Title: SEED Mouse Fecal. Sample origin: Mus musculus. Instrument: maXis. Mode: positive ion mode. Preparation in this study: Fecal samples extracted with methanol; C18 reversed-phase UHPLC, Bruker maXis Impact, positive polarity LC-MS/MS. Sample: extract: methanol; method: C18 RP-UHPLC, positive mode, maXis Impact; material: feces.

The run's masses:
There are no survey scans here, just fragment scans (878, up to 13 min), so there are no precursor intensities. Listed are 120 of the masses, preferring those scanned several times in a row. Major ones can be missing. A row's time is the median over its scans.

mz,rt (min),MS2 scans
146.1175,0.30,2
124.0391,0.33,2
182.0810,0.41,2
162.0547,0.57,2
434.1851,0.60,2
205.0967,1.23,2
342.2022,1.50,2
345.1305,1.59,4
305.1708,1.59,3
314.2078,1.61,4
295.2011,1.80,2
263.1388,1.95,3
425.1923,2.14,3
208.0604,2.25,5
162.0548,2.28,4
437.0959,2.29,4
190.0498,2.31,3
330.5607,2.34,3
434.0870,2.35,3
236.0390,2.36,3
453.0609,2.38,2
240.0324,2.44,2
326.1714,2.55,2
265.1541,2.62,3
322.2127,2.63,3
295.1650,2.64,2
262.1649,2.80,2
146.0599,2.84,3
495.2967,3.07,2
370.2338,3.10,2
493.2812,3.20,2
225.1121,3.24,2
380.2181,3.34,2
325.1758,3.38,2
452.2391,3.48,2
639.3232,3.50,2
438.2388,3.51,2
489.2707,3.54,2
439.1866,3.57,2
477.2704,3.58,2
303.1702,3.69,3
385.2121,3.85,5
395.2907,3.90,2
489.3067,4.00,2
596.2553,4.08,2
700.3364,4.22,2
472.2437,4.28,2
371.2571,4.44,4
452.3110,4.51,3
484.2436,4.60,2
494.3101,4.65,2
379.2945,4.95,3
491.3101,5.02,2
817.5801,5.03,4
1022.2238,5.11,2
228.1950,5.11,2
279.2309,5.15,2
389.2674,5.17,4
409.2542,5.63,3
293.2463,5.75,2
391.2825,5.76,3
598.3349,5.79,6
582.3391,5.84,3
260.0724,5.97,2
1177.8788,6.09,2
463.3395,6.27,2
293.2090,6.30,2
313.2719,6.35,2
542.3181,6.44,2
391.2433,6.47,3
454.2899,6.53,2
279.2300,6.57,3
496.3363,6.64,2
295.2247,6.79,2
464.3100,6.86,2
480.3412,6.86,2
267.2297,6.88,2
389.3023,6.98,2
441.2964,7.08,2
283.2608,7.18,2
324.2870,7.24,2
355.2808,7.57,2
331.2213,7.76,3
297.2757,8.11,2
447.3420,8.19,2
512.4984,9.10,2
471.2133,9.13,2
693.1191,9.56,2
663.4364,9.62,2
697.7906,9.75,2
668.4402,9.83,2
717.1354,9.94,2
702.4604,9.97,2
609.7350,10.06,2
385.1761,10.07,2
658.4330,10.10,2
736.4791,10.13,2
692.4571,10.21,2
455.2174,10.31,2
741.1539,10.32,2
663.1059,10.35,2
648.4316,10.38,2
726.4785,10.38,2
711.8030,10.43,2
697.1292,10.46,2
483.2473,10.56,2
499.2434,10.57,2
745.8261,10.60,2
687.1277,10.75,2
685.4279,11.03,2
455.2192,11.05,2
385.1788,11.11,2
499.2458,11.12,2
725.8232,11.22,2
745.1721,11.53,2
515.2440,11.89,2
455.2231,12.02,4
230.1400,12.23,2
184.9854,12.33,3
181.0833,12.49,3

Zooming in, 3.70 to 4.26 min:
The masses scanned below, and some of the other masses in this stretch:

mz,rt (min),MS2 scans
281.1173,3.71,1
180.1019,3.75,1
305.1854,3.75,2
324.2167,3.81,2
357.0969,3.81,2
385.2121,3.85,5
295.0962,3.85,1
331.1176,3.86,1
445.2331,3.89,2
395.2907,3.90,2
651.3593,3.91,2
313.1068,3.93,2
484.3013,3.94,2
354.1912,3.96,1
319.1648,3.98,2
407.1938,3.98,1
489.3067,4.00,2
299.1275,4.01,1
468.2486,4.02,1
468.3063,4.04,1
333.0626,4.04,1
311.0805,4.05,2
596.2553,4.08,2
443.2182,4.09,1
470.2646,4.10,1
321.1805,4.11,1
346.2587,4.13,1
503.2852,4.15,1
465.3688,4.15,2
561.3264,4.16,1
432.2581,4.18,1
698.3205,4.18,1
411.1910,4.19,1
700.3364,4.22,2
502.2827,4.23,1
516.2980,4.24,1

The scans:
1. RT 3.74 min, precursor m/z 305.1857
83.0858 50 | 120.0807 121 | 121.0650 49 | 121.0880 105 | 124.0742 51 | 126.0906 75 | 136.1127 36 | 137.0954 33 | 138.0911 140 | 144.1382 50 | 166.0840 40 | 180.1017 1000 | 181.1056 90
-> Best ion formula, uncertain: C17H25N2O3+. A better scan would help confirm this. Estimated probability 0.81.
Peak assignments:
- 83.0858 C6H11+
- 120.0807 C8H10N+
- 121.0650 C8H9O+
- 124.0742 C7H10NO+
- 126.0906 C7H12NO+
- 138.0911 C8H12NO+
- 144.1382 C8H18NO+
- 166.0840 C9H12NO2+
- 180.1017 C10H14NO2+

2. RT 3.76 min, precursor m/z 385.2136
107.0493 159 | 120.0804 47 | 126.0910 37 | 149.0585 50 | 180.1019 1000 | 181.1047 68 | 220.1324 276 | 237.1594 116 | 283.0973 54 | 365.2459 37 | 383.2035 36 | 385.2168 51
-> The ion is C22H29N2O4+. A better scan would help confirm this. Estimated probability 0.96.
Peak assignments:
- 107.0493 C7H7O+
- 120.0804 C8H10N+
- 149.0585 C9H9O2+
- 180.1019 C10H14NO2+
- 220.1324 C13H18NO2+
- 237.1594 C13H21N2O2+
- 283.0973 C17H15O4+

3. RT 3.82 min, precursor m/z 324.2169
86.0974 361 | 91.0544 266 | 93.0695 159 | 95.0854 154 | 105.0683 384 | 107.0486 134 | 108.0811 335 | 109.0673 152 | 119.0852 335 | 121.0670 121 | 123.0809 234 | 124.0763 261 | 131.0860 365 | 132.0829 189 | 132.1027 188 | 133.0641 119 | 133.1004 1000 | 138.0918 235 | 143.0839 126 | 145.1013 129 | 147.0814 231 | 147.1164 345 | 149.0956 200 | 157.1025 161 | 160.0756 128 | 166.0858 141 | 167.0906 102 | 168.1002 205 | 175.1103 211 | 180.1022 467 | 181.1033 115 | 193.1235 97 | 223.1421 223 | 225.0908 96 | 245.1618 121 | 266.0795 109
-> Best ion formula, uncertain: C18H30NO4+. Estimated probability 0.54.
Peak assignments:
- 86.0974 C5H12N+
- 91.0544 C7H7+
- 93.0695 C7H9+
- 95.0854 C7H11+
- 105.0683 C8H9+
- 107.0486 C7H7O+
- 108.0811 C7H10N+
- 119.0852 C9H11+
- 123.0809 C8H11O+
- 124.0763 C7H10NO+
- 131.0860 C10H11+
- 132.1027 C6H14NO2+
- 133.0641 C9H9O+
- 133.1004 C10H13+
- 138.0918 C8H12NO+
- 143.0839 C11H11+
- 145.1013 C11H13+
- 147.0814 C10H11O+
- 147.1164 C11H15+
- 149.0956 C10H13O+
- 160.0756 C10H10NO+
- 166.0858 C9H12NO2+
- 168.1002 C9H14NO2+
- 175.1103 C12H15O+
- 180.1022 C10H14NO2+
- 193.1235 C12H17O2+
Possible structures for C18H29NO4 [M+H]+ (probability):
- JA-L-Ile, CCC=CCC1C(=O)CCC1CC(=O)NC(C(=O)O)C(C)CC 15%
- other 85%

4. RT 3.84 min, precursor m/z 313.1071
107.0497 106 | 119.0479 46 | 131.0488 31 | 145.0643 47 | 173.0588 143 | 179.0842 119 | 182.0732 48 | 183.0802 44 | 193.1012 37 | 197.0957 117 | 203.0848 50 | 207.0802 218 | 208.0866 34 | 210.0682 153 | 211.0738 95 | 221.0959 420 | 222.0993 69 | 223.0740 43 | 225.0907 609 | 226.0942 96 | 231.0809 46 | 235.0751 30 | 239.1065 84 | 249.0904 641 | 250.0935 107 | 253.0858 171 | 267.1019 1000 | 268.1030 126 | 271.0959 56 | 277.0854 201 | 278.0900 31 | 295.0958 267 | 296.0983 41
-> Likely formula C18H16O5 ([M+H]+, ion C18H17O5+). Estimated probability 0.90.
Peak assignments:
- 107.0497 C7H7O+
- 119.0479 C8H7O+
- 145.0643 C10H9O+
- 173.0588 C11H9O2+
- 179.0842 C14H11+
- 183.0802 C13H11O+
- 197.0957 C14H13O+
- 203.0848 C16H11+
- 207.0802 C15H11O+
- 211.0738 C14H11O2+
- 221.0959 C16H13O+ (loss of C2H4O4)
- 223.0740 C15H11O2+ (loss of C3H6O3)
- 225.0907 C15H13O2+ (loss of C3H4O3)
- 231.0809 C17H11O+
- 239.1065 C16H15O2+ (loss of C2H2O3)
- 249.0904 C17H13O2+ (loss of CH2O2 + H2O)
- 253.0858 C16H13O3+ (loss of C2H4O2)
- 267.1019 C17H15O3+ (loss of CH2O2)
- 271.0959 C16H15O4+ (loss of C2H2O)
- 277.0854 C18H13O3+ (loss of 2 H2O)
- 295.0958 C18H15O4+ (loss of H2O)

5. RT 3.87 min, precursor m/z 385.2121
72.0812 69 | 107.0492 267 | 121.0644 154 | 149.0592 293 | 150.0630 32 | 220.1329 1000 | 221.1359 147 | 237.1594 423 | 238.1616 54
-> The ion is C22H29N2O4+. A better scan would help confirm this. Estimated probability 0.98.
Peak assignments:
- 72.0812 C4H10N+
- 107.0492 C7H7O+
- 121.0644 C8H9O+
- 149.0592 C9H9O2+
- 220.1329 C13H18NO2+
- 237.1594 C13H21N2O2+

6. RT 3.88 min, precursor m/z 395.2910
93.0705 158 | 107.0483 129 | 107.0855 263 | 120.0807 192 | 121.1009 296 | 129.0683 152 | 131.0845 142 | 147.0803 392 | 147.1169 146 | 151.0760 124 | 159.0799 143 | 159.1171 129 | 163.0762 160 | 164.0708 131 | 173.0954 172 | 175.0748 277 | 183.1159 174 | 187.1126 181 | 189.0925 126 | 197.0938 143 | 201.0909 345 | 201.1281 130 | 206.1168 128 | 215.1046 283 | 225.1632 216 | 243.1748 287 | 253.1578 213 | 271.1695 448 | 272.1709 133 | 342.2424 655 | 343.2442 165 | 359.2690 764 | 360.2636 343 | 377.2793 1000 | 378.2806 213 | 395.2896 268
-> Best ion formula, uncertain: C22H39N2O4+. Estimated probability 0.72.
Peak assignments:
- 93.0705 C7H9+
- 107.0483 C7H7O+
- 107.0855 C8H11+
- 120.0807 C8H10N+
- 121.1009 C9H13+
- 129.0683 C10H9+
- 131.0845 C10H11+
- 147.0803 C10H11O+
- 147.1169 C11H15+
- 151.0760 C9H11O2+
- 159.0799 C11H11O+
- 159.1171 C12H15+
- 163.0762 C10H11O2+
- 164.0708 C9H10NO2+
- 173.0954 C12H13O+
- 175.0748 C11H11O2+
- 183.1159 C14H15+
- 187.1126 C13H15O+
- 197.0938 C14H13O+
- 201.0909 C13H13O2+
- 201.1281 C14H17O+
- 206.1168 C12H16NO2+
- 215.1046 C14H15O2+
- 342.2424 C22H32NO2+ (loss of 2 H2O + NH3)
- 359.2690 C22H35N2O2+ (loss of 2 H2O)
- 377.2793 C22H37N2O3+ (loss of H2O)
- 395.2896 precursor

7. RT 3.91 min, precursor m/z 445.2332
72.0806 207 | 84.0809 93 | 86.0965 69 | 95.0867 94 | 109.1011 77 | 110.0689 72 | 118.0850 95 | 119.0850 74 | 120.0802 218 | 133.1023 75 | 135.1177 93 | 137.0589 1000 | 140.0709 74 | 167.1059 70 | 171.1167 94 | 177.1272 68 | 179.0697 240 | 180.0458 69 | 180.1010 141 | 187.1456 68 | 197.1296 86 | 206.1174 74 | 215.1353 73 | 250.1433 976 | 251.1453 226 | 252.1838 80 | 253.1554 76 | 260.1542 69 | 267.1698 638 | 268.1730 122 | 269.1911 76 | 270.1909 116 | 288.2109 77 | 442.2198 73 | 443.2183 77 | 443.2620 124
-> Best ion formula, uncertain: C24H33N2O6+. Estimated probability 0.66.
Peak assignments:
- 72.0806 C4H10N+
- 84.0809 C5H10N+
- 86.0965 C5H12N+
- 95.0867 C7H11+
- 109.1011 C8H13+
- 118.0850 C5H12NO2+
- 119.0850 C9H11+
- 120.0802 C8H10N+
- 133.1023 C10H13+
- 135.1177 C10H15+
- 137.0589 C8H9O2+
- 140.0709 C7H10NO2+
- 167.1059 C10H15O2+
- 171.1167 C13H15+
- 177.1272 C12H17O+
- 179.0697 C10H11O3+
- 180.1010 C10H14NO2+
- 187.1456 C14H19+
- 206.1174 C12H16NO2+
- 250.1433 C14H20NO3+
- 269.1911 C19H25O+
Possible structures for C24H32N2O6 [M+H]+ (probability):
- JBIR-94, COc1cc(CCC(=O)NCCCCNC(=O)CCc2ccc(O)c(OC)c2)ccc1O 40%
- other 60%

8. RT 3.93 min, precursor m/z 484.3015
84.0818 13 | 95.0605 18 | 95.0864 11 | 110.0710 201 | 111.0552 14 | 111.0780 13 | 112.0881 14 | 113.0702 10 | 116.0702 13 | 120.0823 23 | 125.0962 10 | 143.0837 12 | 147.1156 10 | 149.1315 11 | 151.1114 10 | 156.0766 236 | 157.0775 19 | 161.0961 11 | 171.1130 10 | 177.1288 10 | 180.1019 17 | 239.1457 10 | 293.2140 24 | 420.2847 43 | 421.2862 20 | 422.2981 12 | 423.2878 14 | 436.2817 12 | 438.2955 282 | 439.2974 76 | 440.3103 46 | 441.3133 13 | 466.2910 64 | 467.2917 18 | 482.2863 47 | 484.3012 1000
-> Mass differences fit H2O to 466.2910, CO2 to 440.3103, CH2O2 to 438.2955, CH2O2 + H2O to 420.2847. By mass alone: 111.0552 C5H7N2O+, 95.0605 C5H7N2+. Ranked ion formulas (unconfirmed): C24H42N3O7+, score 0.28. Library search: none. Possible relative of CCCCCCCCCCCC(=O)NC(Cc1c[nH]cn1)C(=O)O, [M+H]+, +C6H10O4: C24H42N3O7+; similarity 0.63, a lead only.

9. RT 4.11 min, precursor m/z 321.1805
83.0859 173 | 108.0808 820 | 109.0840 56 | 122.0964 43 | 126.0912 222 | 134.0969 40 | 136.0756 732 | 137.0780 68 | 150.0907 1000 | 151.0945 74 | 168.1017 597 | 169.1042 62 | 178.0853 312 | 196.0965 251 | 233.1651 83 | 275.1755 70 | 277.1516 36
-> Best ion formula, uncertain: C17H25N2O4+. A better scan would help confirm this. Estimated probability 0.68.
Peak assignments:
- 83.0859 C6H11+
- 108.0808 C7H10N+
- 122.0964 C8H12N+
- 126.0912 C7H12NO+
- 134.0969 C9H12N+
- 136.0756 C8H10NO+
- 150.0907 C9H12NO+
- 168.1017 C9H14NO2+
- 178.0853 C10H12NO2+
- 196.0965 C10H14NO3+
- 233.1651 C14H21N2O+ (loss of C3H4O3)
- 275.1755 C16H23N2O2+ (loss of CH2O2)

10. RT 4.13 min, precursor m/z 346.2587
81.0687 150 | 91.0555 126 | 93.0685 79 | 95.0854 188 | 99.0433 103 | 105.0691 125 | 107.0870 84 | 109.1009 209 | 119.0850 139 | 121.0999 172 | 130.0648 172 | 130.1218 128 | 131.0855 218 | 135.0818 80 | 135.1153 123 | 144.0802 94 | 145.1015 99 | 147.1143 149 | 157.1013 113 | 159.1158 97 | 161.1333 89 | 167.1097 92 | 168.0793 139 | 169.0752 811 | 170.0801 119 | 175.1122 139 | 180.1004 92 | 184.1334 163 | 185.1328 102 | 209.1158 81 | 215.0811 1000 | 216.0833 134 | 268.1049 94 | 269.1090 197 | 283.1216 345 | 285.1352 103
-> Best ion formula, uncertain: C18H36NO5+. A better scan would help confirm this.

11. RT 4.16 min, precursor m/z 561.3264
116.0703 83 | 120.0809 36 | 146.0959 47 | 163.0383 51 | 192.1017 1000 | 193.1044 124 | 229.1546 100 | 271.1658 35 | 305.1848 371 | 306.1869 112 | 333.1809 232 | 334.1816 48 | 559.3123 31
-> Best ion formula, uncertain: C29H45N4O7+. Estimated probability 0.62.
Peak assignments:
- 116.0703 C5H10NO2+
- 146.0959 C10H12N+
- 163.0383 C9H7O3+
- 192.1017 C11H14NO2+
- 229.1546 C11H21N2O3+
- 333.1809 C18H25N2O4+

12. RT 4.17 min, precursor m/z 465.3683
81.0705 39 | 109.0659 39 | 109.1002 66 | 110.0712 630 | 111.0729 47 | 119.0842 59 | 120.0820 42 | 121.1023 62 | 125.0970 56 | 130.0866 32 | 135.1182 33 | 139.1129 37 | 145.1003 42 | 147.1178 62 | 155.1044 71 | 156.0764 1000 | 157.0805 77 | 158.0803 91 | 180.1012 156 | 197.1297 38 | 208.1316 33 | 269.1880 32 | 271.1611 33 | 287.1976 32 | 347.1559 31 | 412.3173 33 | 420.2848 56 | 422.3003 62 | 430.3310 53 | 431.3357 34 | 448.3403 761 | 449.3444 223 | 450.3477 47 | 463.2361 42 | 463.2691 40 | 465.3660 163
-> Best ion formula, uncertain: C27H49N2O4+. Estimated probability 0.59.
Peak assignments:
- 109.1002 C8H13+
- 119.0842 C9H11+
- 120.0820 C8H10N+
- 121.1023 C9H13+
- 125.0970 C8H13O+
- 145.1003 C11H13+
- 147.1178 C11H15+
- 155.1044 C9H15O2+
- 180.1012 C10H14NO2+
- 430.3310 C27H44NO3+ (loss of H2O + NH3)
- 448.3403 C27H46NO4+ (loss of NH3)
- 465.3660 precursor

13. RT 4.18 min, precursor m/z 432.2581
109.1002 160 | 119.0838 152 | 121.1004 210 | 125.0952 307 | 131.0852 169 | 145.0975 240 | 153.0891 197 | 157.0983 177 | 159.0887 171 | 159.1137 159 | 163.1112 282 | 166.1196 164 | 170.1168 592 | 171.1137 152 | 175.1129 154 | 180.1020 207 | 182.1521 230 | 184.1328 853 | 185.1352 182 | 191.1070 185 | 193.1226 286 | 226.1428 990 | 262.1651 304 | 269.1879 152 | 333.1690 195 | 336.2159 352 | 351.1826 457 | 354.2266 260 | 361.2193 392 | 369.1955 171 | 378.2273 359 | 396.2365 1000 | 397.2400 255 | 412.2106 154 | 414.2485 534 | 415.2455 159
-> Mass differences fit H2O to 414.2485, 2 H2O to 396.2365, 3 H2O to 378.2273. Ranked ion formulas (unconfirmed): C21H38NO8+, score 0.86. The first would be C21H37NO8 as [M+H]+. If C21H38NO8+: peaks explained: 414.2485 C21H36NO7+, 396.2365 C21H34NO6+, 378.2273 C21H32NO5+, 361.2193 C18H33O7+, 354.2266 C19H32NO5+, 351.1826 C19H27O6+, 336.2159 C19H30NO4+, 333.1690 C19H25O5+, 269.1879 C19H25O+, 262.1651 C12H24NO5+, 226.1428 C12H20NO3+, 193.1226 C12H17O2+, 191.1070 C12H15O2+, 184.1328 C10H18NO2+, 182.1521 C11H20NO+, 180.1020 C10H14NO2+, 170.1168 C9H16NO2+, 163.1112 C11H15O+, 153.0891 C9H13O2+, 131.0852 C10H11+, 125.0952 C8H13O+, 121.1004 C9H13+, 119.0838 C9H11+, 109.1002 C8H13+. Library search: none.

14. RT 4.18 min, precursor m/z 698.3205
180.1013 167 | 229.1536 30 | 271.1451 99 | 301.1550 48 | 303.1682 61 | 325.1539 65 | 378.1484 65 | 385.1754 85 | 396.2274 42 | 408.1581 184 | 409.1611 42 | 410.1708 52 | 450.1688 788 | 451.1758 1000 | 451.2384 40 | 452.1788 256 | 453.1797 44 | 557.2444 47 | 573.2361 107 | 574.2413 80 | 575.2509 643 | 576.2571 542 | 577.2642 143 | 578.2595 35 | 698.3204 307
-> Best ion formula, uncertain: C35H48N5O8S+. A better scan would help confirm this. Estimated probability 0.73.
Peak assignments:
- 180.1013 C10H14NO2+
- 698.3204 precursor

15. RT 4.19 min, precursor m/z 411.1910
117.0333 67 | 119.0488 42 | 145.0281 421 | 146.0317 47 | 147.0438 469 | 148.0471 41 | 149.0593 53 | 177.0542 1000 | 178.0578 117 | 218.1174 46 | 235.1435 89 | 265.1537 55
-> Likely COc1cc(C=CC(=O)NCCCCNC(=O)C=Cc2ccc(O)cc2)ccc1O (C23H26N2O5, [M+H]+). Estimated probability 0.73. Class: Cinnamic acids and derivatives.
Peak assignments:
- 117.0333 C8H5O+
- 119.0488 C8H7O+ (*C=Cc1ccc(O)cc1)
- 145.0281 C9H5O2+
- 147.0438 C9H7O2+ coumaroyl acylium
- 149.0593 C9H9O2+
- 177.0542 C10H9O3+ feruloyl acylium
- 218.1174 C13H16NO2+ (*CCCCNC(=O)C=Cc1ccc(O)cc1)
- 235.1435 C13H19N2O2+ (*NCCCCNC(=O)C=Cc1ccc(O)cc1)
- 265.1537 C14H21N2O3+
Possible structures for C23H26N2O5 [M+H]+ (probability):
- COc1cc(C=CC(=O)NCCCCNC(=O)C=Cc2ccc(O)cc2)ccc1O 73%
- Coumaroyl feruloylputrescine, COc1cc(C=CC(=O)N(CCCCN)C(=O)C=Cc2ccc(O)cc2)ccc1O 4%
- other 23%

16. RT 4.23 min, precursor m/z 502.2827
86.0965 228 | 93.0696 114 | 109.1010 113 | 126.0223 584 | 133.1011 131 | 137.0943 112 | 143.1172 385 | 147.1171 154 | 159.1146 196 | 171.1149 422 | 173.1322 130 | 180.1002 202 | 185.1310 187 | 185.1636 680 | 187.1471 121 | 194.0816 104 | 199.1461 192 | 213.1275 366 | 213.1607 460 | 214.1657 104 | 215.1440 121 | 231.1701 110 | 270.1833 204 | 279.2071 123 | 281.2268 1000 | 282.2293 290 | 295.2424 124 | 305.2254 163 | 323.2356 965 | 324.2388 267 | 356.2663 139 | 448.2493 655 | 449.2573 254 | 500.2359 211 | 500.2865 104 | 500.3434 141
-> Likely CC(CC(=O)NCCS(=O)(=O)O)C1CCC2C3C(O)CC4CC(O)CCC4(C)C3CC(O)C12C or a close isomer (C25H43NO7S, [M+H]+). Estimated probability 0.89. Class: Steroids and steroid derivatives.
Peak assignments:
- 86.0965 C5H12N+
- 93.0696 C7H9+
- 109.1010 C8H13+
- 126.0223 C2H8NO3S+
- 133.1011 C10H13+
- 137.0943 C9H13O+
- 147.1171 C11H15+
- 159.1146 C12H15+
- 171.1149 C13H15+
- 173.1322 C13H17+
- 180.1002 C10H14NO2+
- 185.1310 C14H17+
- 187.1471 C14H19+
- 199.1461 C15H19+
- 213.1607 C16H21+
- 270.1833 C18H24NO+
- 281.2268 C18H33S+
- 448.2493 C25H38NO4S+ (loss of 3 H2O)
- 449.2573 C22H41O7S+ (loss of C3H3N)
Possible structures for C25H43NO7S [M+H]+ (probability):
- CC(CC(=O)NCCS(=O)(=O)O)C1CCC2C3C(O)CC4CC(O)CCC4(C)C3CC(O)C12C 34%
- CC12CCC(O)CC1CC(O)C1C2CC(O)C2(C)C(CCCC(=O)NCCS(=O)(=O)O)CCC12 9%
- other 57%

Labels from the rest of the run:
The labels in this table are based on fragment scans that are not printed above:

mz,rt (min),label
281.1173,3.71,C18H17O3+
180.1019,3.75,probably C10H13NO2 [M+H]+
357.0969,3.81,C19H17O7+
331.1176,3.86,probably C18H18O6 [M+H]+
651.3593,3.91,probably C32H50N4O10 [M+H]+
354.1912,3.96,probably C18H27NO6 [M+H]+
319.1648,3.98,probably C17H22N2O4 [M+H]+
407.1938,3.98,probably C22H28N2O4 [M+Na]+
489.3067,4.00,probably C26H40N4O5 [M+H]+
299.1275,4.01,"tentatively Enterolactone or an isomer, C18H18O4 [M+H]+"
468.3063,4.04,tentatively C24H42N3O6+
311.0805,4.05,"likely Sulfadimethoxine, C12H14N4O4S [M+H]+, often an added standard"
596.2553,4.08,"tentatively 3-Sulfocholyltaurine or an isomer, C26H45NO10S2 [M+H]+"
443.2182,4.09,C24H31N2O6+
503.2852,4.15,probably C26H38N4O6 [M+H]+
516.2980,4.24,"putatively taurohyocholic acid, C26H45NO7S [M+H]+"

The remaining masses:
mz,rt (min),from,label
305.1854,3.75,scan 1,tentatively C17H25N2O3+
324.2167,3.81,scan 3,tentatively C18H30NO4+
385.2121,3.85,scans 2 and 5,probably C22H29N2O4+
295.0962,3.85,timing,probably [M+H-2H2O]+ of the molecule that gives 331.1176 (C18H18O6)
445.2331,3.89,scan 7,tentatively C24H33N2O6+
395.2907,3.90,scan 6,tentatively C22H39N2O4+
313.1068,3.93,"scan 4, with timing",probably [M+H-H2O]+ of the molecule that gives 331.1176 (C18H18O6)
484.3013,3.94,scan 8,unassigned
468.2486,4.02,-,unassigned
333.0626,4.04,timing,"probably [M+Na]+ of the molecule that gives 311.0805 (likely Sulfadimethoxine), often an added standard"
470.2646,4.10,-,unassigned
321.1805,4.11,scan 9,tentatively C17H25N2O4+
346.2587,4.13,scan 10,tentatively C18H36NO5+
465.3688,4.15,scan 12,tentatively C27H49N2O4+
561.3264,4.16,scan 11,tentatively C29H45N4O7+
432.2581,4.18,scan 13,unassigned
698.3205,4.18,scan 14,tentatively C35H48N5O8S+
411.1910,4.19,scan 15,"likely COc1cc(C=CC(=O)NCCCCNC(=O)C=Cc2ccc(O)cc2)ccc1O, C23H26N2O5 [M+H]+"
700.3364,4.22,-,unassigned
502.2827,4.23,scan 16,"likely CC(CC(=O)NCCS(=O)(=O)O)C1CCC2C3C(O)CC4CC(O)CCC4(C)C3CC(O)C12C or an isomer, C25H43NO7S [M+H]+"

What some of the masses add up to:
- At 3.86 min, 3 masses probably come from one molecule, C18H18O6: 331.1176 [M+H]+, 313.1068 [M+H-H2O]+ and 295.0962 [M+H-2H2O]+.
- At 4.05 min, 2 masses probably come from one molecule, likely Sulfadimethoxine (C12H14N4O4S), often an added standard: 311.0805 [M+H]+ and 333.0626 [M+Na]+.